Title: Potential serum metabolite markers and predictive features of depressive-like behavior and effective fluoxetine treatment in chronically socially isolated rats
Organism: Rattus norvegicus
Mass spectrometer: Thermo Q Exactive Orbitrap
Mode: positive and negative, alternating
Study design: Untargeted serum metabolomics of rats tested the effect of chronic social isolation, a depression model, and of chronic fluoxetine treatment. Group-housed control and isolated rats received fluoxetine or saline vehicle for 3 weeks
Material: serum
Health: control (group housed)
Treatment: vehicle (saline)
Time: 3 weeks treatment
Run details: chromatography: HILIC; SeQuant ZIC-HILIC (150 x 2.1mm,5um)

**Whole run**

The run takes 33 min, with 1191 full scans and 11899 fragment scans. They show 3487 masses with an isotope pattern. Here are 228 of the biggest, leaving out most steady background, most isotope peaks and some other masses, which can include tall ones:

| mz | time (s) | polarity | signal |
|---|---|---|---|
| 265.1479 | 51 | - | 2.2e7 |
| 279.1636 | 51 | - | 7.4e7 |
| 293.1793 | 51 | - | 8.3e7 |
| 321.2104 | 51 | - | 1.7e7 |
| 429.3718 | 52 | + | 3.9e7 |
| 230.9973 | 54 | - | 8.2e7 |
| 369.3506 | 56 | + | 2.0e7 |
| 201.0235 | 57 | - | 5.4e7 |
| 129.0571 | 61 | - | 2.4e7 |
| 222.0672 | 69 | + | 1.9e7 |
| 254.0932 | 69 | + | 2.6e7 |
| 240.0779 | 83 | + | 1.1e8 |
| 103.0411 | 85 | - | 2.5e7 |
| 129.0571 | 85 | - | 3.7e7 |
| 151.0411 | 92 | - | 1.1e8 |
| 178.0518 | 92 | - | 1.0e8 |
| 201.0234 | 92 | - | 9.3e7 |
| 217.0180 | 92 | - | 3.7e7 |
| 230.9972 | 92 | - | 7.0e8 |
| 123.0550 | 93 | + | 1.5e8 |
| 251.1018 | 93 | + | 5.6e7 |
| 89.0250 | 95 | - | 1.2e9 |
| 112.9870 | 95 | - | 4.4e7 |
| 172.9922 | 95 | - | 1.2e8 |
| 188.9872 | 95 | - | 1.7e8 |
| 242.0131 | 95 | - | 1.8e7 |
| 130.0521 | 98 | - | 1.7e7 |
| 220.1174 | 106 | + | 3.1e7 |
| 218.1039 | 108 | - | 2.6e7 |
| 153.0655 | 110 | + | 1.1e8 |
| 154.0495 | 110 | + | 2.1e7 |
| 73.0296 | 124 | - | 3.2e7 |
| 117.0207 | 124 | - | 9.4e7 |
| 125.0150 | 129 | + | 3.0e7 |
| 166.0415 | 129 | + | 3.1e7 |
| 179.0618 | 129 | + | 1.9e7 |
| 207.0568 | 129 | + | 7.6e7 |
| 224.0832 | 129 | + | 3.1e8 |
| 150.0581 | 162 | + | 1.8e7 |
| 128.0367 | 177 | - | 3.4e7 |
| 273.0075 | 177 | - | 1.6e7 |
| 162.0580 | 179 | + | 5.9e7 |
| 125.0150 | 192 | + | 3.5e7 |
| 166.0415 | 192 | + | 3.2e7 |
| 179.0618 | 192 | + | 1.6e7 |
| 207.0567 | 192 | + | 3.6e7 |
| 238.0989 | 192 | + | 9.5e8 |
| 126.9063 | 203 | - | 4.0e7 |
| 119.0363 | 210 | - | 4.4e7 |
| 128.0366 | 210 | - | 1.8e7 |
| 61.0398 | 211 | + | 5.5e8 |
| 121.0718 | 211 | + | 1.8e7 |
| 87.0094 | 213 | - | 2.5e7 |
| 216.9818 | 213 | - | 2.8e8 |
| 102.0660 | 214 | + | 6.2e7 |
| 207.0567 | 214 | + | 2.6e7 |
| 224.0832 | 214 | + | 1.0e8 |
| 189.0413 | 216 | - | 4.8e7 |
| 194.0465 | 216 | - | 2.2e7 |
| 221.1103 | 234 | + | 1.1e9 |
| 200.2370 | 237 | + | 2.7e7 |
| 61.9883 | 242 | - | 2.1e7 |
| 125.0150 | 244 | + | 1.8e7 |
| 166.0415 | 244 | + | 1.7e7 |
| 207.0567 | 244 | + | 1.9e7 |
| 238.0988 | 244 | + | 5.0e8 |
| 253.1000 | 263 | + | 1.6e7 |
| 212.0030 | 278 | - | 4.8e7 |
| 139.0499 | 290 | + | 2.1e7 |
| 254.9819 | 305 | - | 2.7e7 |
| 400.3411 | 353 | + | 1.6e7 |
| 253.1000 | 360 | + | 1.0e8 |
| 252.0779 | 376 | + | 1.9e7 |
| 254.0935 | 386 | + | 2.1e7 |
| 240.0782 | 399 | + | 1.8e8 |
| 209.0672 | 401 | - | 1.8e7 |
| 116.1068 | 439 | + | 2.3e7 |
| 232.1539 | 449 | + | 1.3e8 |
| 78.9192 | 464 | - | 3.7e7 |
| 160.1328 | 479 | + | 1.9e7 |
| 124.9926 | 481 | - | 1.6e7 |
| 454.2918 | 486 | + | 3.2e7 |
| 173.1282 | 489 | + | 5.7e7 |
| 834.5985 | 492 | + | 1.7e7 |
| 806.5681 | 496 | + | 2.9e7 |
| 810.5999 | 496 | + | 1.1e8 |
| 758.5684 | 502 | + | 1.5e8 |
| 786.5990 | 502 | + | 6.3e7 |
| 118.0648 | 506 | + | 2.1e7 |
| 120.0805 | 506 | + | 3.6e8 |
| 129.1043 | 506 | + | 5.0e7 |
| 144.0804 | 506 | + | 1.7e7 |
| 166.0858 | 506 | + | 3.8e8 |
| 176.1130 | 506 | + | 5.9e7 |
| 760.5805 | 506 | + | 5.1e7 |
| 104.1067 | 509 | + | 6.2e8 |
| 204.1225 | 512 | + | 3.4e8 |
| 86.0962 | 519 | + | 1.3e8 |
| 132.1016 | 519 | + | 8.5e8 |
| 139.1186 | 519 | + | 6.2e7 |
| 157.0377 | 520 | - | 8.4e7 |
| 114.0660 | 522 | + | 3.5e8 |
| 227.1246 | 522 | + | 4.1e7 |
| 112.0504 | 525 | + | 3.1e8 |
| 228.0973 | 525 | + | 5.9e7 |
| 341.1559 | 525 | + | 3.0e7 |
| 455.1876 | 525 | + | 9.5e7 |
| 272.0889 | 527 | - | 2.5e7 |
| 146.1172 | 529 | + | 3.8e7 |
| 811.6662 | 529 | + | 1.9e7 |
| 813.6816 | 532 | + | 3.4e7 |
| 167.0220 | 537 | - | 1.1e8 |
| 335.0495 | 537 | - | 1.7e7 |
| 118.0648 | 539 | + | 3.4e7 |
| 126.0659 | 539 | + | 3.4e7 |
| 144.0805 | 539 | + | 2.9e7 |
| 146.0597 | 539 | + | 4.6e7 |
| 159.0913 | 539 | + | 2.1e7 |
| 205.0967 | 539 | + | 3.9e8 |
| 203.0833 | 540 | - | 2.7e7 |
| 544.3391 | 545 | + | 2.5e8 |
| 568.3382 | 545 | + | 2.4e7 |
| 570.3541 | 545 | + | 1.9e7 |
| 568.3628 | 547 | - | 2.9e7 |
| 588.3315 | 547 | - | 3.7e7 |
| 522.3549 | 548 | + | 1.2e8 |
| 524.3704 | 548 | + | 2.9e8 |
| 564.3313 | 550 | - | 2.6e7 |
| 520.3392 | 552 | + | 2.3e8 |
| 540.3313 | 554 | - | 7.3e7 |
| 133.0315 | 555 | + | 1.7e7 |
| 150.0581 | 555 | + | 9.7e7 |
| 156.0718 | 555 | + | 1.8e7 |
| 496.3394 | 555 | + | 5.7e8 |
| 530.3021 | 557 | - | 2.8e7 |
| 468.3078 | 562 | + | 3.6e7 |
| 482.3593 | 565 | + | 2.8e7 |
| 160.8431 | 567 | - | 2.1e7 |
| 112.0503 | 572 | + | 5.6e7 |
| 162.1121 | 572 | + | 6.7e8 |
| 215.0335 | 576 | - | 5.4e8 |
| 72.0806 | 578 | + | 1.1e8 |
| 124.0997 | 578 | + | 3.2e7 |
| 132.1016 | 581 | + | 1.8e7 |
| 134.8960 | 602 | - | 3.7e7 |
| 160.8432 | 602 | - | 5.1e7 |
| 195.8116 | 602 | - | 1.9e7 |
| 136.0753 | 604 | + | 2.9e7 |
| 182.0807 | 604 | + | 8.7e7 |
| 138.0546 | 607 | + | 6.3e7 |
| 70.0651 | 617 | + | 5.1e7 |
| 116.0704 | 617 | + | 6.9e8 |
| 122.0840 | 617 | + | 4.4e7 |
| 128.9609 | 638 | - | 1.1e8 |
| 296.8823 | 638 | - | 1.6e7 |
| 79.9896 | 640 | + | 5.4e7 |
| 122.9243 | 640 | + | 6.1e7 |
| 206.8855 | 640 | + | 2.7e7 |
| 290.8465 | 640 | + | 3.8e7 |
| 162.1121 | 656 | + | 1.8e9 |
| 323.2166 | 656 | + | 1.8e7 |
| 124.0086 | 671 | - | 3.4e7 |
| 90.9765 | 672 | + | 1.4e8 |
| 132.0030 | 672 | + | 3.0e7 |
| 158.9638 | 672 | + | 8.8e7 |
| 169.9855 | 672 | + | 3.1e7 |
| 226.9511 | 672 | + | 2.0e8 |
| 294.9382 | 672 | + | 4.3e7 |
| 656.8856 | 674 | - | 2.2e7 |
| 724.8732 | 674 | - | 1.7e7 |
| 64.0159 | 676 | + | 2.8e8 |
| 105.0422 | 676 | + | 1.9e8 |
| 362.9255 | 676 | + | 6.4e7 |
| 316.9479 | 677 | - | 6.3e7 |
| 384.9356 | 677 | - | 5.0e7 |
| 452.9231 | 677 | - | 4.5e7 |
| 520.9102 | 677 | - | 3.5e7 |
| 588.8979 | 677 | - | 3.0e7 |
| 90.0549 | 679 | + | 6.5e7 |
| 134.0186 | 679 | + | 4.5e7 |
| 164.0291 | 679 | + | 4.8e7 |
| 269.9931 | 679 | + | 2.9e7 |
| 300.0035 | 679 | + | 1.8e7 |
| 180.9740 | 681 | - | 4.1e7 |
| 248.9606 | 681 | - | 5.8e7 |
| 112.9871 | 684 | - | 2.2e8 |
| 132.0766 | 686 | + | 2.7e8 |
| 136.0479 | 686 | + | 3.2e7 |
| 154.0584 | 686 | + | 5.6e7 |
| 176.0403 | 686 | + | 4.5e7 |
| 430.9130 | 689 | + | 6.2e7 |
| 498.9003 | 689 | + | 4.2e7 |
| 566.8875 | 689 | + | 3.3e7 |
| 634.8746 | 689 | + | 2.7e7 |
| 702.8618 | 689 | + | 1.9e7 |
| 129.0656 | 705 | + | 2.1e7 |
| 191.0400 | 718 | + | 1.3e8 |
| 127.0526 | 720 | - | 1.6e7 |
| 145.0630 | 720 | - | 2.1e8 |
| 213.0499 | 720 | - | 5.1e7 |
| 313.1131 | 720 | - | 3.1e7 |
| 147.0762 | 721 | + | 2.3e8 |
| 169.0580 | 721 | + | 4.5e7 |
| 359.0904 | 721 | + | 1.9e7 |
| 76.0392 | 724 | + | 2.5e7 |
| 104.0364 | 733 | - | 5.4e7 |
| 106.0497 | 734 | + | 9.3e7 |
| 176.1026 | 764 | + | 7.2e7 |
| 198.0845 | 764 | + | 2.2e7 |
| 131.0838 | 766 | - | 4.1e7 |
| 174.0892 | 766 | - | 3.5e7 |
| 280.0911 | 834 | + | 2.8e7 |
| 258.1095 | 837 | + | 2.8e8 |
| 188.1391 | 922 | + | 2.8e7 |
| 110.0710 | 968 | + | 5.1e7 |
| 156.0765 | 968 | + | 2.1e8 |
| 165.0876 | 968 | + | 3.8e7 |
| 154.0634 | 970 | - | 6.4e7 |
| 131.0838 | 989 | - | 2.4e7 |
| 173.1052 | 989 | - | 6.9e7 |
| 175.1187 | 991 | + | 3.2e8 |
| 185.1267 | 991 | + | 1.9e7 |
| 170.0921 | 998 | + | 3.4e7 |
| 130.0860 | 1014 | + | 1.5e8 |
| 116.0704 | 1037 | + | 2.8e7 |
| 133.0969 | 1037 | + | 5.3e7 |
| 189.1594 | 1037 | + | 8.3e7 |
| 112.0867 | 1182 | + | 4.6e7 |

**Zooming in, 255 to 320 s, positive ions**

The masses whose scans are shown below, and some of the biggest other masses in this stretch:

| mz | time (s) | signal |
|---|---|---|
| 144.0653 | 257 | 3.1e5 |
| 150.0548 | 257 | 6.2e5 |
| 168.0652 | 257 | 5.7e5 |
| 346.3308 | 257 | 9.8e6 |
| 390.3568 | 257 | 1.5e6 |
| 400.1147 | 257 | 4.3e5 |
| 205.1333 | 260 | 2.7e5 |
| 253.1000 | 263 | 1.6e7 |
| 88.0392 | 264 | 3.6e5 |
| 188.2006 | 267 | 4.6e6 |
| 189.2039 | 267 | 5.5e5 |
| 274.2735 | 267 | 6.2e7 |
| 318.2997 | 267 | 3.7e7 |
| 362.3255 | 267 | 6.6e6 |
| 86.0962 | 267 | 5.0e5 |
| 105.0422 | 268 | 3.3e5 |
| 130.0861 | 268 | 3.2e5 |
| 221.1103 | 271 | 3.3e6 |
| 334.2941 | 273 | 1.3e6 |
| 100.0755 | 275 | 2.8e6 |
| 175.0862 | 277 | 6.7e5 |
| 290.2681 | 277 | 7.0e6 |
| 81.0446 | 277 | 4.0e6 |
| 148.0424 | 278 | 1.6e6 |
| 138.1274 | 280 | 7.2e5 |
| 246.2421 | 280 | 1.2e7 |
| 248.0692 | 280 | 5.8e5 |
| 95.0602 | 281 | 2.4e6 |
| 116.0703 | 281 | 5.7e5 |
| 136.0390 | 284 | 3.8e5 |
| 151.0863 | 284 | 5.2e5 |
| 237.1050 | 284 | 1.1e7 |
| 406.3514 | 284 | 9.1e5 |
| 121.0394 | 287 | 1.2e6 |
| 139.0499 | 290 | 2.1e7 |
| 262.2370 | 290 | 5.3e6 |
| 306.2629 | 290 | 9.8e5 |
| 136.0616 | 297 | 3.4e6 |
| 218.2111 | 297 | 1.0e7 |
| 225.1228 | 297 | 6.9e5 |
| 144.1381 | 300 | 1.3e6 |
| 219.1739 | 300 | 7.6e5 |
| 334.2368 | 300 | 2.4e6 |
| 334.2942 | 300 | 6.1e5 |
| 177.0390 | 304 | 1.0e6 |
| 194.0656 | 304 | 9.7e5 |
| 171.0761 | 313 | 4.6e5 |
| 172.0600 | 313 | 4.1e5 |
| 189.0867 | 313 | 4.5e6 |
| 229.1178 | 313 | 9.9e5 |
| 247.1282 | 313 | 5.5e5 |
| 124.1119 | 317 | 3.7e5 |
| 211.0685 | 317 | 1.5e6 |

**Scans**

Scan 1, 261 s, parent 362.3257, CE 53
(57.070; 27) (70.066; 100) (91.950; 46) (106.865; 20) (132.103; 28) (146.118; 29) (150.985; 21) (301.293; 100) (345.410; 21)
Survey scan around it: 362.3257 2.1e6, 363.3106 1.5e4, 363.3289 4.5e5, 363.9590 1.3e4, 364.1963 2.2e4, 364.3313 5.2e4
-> The ion is C20H44NO4+. This scan alone may not settle the call. Much of the strong signal is not assigned to this ion.

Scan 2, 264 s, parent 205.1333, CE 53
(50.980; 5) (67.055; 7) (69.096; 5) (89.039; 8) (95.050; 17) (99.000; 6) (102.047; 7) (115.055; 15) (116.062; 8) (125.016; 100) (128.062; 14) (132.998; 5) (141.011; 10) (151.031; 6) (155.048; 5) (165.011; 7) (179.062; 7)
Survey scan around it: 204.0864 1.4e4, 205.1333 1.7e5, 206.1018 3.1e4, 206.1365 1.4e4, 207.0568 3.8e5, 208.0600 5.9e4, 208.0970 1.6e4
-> The ion is C12H17N2O+. This scan alone may not settle the call. Much of the strong signal is not assigned to this ion.

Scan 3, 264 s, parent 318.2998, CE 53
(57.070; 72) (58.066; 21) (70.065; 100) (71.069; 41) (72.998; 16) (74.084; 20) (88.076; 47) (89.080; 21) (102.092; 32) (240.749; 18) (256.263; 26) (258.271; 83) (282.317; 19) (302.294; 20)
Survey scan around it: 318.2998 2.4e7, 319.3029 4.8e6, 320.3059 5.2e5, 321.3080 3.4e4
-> The ion is C18H40NO3+. Estimated probability 0.99.
Peak assignments:
- 57.070 = C4H9+

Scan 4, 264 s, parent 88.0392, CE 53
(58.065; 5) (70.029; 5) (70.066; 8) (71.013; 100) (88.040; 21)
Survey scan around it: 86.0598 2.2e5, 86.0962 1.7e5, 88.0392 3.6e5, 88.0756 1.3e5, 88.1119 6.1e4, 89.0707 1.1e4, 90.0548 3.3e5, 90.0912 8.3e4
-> The ion is C3H6NO2+. Estimated probability 1.00.
Peak assignments:
- 88.040 = C3H6NO2+ precursor
- 71.013 = C3H3O2+ (loss of NH3)
- 70.029 = C3H4NO+ (loss of H2O)

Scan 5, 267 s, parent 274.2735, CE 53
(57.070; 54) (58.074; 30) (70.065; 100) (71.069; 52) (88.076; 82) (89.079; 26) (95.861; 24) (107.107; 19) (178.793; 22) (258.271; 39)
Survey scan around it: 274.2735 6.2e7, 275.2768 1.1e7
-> C16H36NO2+; most likely C16H35NO2 as [M+H]+. No structure assigned. Estimated probability 0.95.
Peak assignments:
- 88.076 = C4H10NO+ (loss of C12H26O)
- 70.065 = C4H8N+
- 57.070 = C4H9+
Possible structures (probability):
- Lauryldiethanolamine, CCCCCCCCCCCCN(CCO)CCO as [M+H]+ 0.49
- Palmitic acid, CCCCCCCCCCCCCCCC(=O)O as [M+NH4]+ 0.16
- something else 0.35

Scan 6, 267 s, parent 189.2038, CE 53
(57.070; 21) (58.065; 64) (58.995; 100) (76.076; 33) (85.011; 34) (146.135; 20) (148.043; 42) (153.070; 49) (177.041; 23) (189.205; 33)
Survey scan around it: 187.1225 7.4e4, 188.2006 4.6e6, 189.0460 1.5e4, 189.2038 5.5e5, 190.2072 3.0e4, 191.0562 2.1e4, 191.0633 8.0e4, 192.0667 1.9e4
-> The ion is C11H26NO+. What was isolated is the M+1 isotope of that ion.

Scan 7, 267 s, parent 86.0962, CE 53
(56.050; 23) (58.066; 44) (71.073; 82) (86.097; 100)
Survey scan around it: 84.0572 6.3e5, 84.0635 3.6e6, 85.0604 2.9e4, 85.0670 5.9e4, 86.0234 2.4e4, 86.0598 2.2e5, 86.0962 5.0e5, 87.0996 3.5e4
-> The ion is C5H12N+. Estimated probability 1.00.
Peak assignments:
- 86.097 = C5H12N+ precursor
- 58.066 = C3H8N+ (loss of C2H4)
- 56.050 = C3H6N+ (loss of C2H6)

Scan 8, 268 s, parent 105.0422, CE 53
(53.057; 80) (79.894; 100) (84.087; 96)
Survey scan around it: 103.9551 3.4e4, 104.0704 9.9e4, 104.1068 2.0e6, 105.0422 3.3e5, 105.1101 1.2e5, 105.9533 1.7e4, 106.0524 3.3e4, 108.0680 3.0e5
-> The ion is C4H6N2Na+. This ion alone may not settle the call. Much of the strong signal is not assigned to this ion.

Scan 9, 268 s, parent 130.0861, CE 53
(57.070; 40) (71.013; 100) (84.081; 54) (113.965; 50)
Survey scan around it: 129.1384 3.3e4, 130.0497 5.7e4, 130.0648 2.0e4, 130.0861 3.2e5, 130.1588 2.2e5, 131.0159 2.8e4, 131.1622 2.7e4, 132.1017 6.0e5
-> The ion is C6H12NO2+. Estimated probability 1.00.
Peak assignments:
- 84.081 = C5H10N+ (loss of CH2O2)
- 71.013 = C3H3O2+ (loss of C3H9N)
- 57.070 = C4H9+ (loss of C2H3NO2)
Possible structures for C6H11NO2 [M+H]+ (probability):
- Pipecolic acid, O=C(O)C1CCCCN1 0.10
- something else 0.90

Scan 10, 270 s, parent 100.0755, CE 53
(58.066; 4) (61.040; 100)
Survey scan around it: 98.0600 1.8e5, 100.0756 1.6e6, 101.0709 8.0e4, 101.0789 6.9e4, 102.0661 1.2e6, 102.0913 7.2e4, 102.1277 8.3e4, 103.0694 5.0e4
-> Ion formula probably C5H10NO+. This scan alone may not settle the call. Much of the strong signal is not assigned to this ion.

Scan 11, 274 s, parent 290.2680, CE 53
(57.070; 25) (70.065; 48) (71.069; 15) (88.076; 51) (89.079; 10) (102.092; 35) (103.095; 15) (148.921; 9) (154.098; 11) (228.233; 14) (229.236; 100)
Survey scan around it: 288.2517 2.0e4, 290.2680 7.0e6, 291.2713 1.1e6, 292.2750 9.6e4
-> Ion formula probably C16H36NO3+. Estimated probability 0.50.
Peak assignments:
- 228.233 = C14H30NO+ (loss of C2H6O2)
- 57.070 = C4H9+

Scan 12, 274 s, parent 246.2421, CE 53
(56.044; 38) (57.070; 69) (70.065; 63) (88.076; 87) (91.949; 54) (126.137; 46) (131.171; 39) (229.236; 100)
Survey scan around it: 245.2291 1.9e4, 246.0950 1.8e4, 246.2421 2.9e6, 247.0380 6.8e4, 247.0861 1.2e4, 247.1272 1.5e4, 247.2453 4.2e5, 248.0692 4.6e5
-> The ion is C14H32NO2+. Much of the strong signal is not assigned to this ion.

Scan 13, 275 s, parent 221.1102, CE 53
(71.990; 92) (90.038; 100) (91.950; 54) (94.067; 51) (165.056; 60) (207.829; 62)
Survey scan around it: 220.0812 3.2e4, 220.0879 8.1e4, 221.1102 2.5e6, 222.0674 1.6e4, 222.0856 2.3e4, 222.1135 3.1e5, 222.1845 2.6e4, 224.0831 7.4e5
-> [M+H]+ of C12H16N2S; best candidate, uncertain: Xylazine, Cc1cccc(C)c1NC1=NCCCS1. Much of the strong signal is not assigned to this ion.

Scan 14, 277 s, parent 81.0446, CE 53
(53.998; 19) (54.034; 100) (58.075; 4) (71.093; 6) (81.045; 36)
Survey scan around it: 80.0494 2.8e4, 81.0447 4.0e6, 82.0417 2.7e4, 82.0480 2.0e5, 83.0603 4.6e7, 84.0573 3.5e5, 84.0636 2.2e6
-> The ion is C4H5N2+. Estimated probability 0.99.
Peak assignments:
- 81.045 = C4H5N2+ precursor
- 54.034 = C3H4N+ (loss of HCN)
Possible structures for C4H4N2 [M+H]+ (probability):
- Pyrimidine, c1cncnc1 0.14
- Pyrazine, c1cnccn1 0.07
- something else 0.79

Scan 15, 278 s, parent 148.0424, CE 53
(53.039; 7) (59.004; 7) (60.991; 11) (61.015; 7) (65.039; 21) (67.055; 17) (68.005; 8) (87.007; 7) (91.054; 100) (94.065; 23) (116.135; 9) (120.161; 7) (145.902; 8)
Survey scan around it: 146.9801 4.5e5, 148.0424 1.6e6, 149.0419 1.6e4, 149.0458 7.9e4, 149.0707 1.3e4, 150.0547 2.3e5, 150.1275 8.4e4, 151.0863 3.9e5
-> The ion is C5H10NO2S+. This scan alone may not settle the call. Much of the strong signal is not assigned to this ion.

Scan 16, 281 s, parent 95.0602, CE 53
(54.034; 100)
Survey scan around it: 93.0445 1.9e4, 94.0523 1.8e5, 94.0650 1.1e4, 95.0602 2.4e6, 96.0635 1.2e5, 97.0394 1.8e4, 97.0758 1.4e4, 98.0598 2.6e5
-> The ion is C5H7N2+. Possibly formed in the source. Estimated probability 1.00.
Peak assignments:
- 54.034 = C3H4N+ (loss of C2H3N)

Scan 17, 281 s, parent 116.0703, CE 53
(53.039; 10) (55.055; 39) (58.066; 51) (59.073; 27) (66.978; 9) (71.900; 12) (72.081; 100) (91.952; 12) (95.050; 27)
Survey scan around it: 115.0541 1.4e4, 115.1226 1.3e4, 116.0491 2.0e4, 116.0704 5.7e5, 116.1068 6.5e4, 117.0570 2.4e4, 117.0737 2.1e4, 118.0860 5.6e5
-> The ion is C5H10NO2+. Possibly formed in the source. Estimated probability 0.98.
Peak assignments:
- 72.081 = C4H10N+ (loss of CO2)
- 58.066 = C3H8N+ (loss of C2H2O2)
- 55.055 = C4H7+ (loss of CH3NO2)
- 53.039 = C4H5+ (loss of CH5NO2)

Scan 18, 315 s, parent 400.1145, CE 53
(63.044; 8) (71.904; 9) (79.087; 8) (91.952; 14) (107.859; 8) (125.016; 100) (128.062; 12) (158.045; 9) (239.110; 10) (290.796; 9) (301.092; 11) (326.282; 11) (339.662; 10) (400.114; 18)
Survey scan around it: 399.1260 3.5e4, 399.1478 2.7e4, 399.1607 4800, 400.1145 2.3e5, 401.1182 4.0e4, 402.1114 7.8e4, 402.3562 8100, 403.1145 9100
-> Ranked ion formulas (unconfirmed): C18H23ClNO7+ 0.30.

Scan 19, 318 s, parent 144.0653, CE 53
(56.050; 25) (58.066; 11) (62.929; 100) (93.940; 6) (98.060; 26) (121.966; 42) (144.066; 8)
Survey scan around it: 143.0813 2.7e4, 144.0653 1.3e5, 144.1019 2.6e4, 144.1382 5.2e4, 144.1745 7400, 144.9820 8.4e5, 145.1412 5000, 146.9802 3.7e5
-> Ion formula probably C6H10NO3+. Much of the strong signal is not assigned to this ion.

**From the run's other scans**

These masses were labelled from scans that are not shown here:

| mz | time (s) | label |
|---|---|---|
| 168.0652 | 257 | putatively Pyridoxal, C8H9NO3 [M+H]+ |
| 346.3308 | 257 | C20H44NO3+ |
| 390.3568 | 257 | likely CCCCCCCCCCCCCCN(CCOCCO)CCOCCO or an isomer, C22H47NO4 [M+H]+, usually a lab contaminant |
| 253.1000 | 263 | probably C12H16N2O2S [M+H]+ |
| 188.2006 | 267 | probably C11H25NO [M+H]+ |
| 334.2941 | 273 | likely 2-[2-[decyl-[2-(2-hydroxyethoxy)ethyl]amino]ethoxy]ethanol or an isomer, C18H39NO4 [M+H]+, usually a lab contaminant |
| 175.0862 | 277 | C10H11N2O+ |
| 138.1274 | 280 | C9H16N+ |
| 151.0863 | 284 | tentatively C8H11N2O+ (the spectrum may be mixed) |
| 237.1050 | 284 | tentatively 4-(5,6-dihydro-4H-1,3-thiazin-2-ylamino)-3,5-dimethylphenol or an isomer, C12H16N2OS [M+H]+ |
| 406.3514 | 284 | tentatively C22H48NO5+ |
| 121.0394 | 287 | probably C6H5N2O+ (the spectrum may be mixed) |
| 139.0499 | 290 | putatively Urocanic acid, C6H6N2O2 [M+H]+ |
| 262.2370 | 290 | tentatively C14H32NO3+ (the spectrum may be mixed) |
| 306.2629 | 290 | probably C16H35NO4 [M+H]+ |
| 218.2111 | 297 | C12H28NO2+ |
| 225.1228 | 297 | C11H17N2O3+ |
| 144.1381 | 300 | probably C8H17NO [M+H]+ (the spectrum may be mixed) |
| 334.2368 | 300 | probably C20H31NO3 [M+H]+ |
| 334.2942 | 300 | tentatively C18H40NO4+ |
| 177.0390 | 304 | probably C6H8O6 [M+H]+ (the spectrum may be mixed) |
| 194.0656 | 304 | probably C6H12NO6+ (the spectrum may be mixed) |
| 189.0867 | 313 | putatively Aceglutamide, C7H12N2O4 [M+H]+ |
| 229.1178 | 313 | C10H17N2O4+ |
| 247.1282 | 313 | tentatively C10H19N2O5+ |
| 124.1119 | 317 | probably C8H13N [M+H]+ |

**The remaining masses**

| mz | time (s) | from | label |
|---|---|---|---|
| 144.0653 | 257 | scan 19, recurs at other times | tentatively C6H10NO3+ (the spectrum may be mixed) (perhaps background, or a peak's tail) |
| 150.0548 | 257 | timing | probably [M+H-H2O]+ of the molecule that gives 168.0652 (putatively Pyridoxal) |
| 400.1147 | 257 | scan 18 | no label |
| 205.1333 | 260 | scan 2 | probably C12H17N2O+ (the spectrum may be mixed) |
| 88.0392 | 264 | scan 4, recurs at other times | C3H6NO2+ (perhaps background, or a peak's tail) |
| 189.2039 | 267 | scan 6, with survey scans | probably an isotope peak of 188.2006 |
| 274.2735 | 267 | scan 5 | probably C16H35NO2 [M+H]+ |
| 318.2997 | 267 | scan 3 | C18H40NO3+ |
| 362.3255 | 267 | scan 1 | probably C20H44NO4+ (the spectrum may be mixed) |
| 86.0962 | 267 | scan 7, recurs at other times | C5H12N+ (perhaps background, or a peak's tail) |
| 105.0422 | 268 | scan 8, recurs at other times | probably C4H6N2Na+ (the spectrum may be mixed) (perhaps background, or a peak's tail) |
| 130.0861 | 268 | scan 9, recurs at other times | C6H12NO2+ (perhaps background, or a peak's tail) |
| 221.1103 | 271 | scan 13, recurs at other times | tentatively Xylazine, C12H16N2S [M+H]+ (the spectrum may be mixed) (perhaps background, or a peak's tail) |
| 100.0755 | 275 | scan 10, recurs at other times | tentatively C5H10NO+ (the spectrum may be mixed) (perhaps background, or a peak's tail) |
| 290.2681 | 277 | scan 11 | tentatively C16H36NO3+ |
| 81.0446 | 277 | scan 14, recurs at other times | C4H5N2+ (perhaps background, or a peak's tail) |
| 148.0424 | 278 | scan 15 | probably C5H10NO2S+ (the spectrum may be mixed) |
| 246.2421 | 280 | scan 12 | probably C14H32NO2+ (the spectrum may be mixed) |
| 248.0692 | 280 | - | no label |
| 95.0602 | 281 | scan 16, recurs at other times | C5H7N2+ (perhaps background, or a peak's tail) |
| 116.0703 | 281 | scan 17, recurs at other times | C5H10NO2+ (perhaps background, or a peak's tail) |
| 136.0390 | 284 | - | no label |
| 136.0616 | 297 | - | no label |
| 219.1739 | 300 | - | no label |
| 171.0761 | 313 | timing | probably [M+H-H2O]+ of the molecule that gives 189.0867 (putatively Aceglutamide) |
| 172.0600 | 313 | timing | probably [M+H-NH3]+ of the molecule that gives 189.0867 (putatively Aceglutamide) |
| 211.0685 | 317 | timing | probably [M+Na]+ of the molecule that gives 189.0867 (putatively Aceglutamide) |

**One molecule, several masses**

- At 257 s, 2 masses probably come from one molecule, putatively Pyridoxal (C8H9NO3): 168.0652 [M+H]+ and 150.0548 [M+H-H2O]+.
- At 313 s, 4 masses probably come from one molecule, putatively Aceglutamide (C7H12N2O4): 189.0867 [M+H]+, 211.0685 [M+Na]+, 171.0761 [M+H-H2O]+ and 172.0600 [M+H-NH3]+.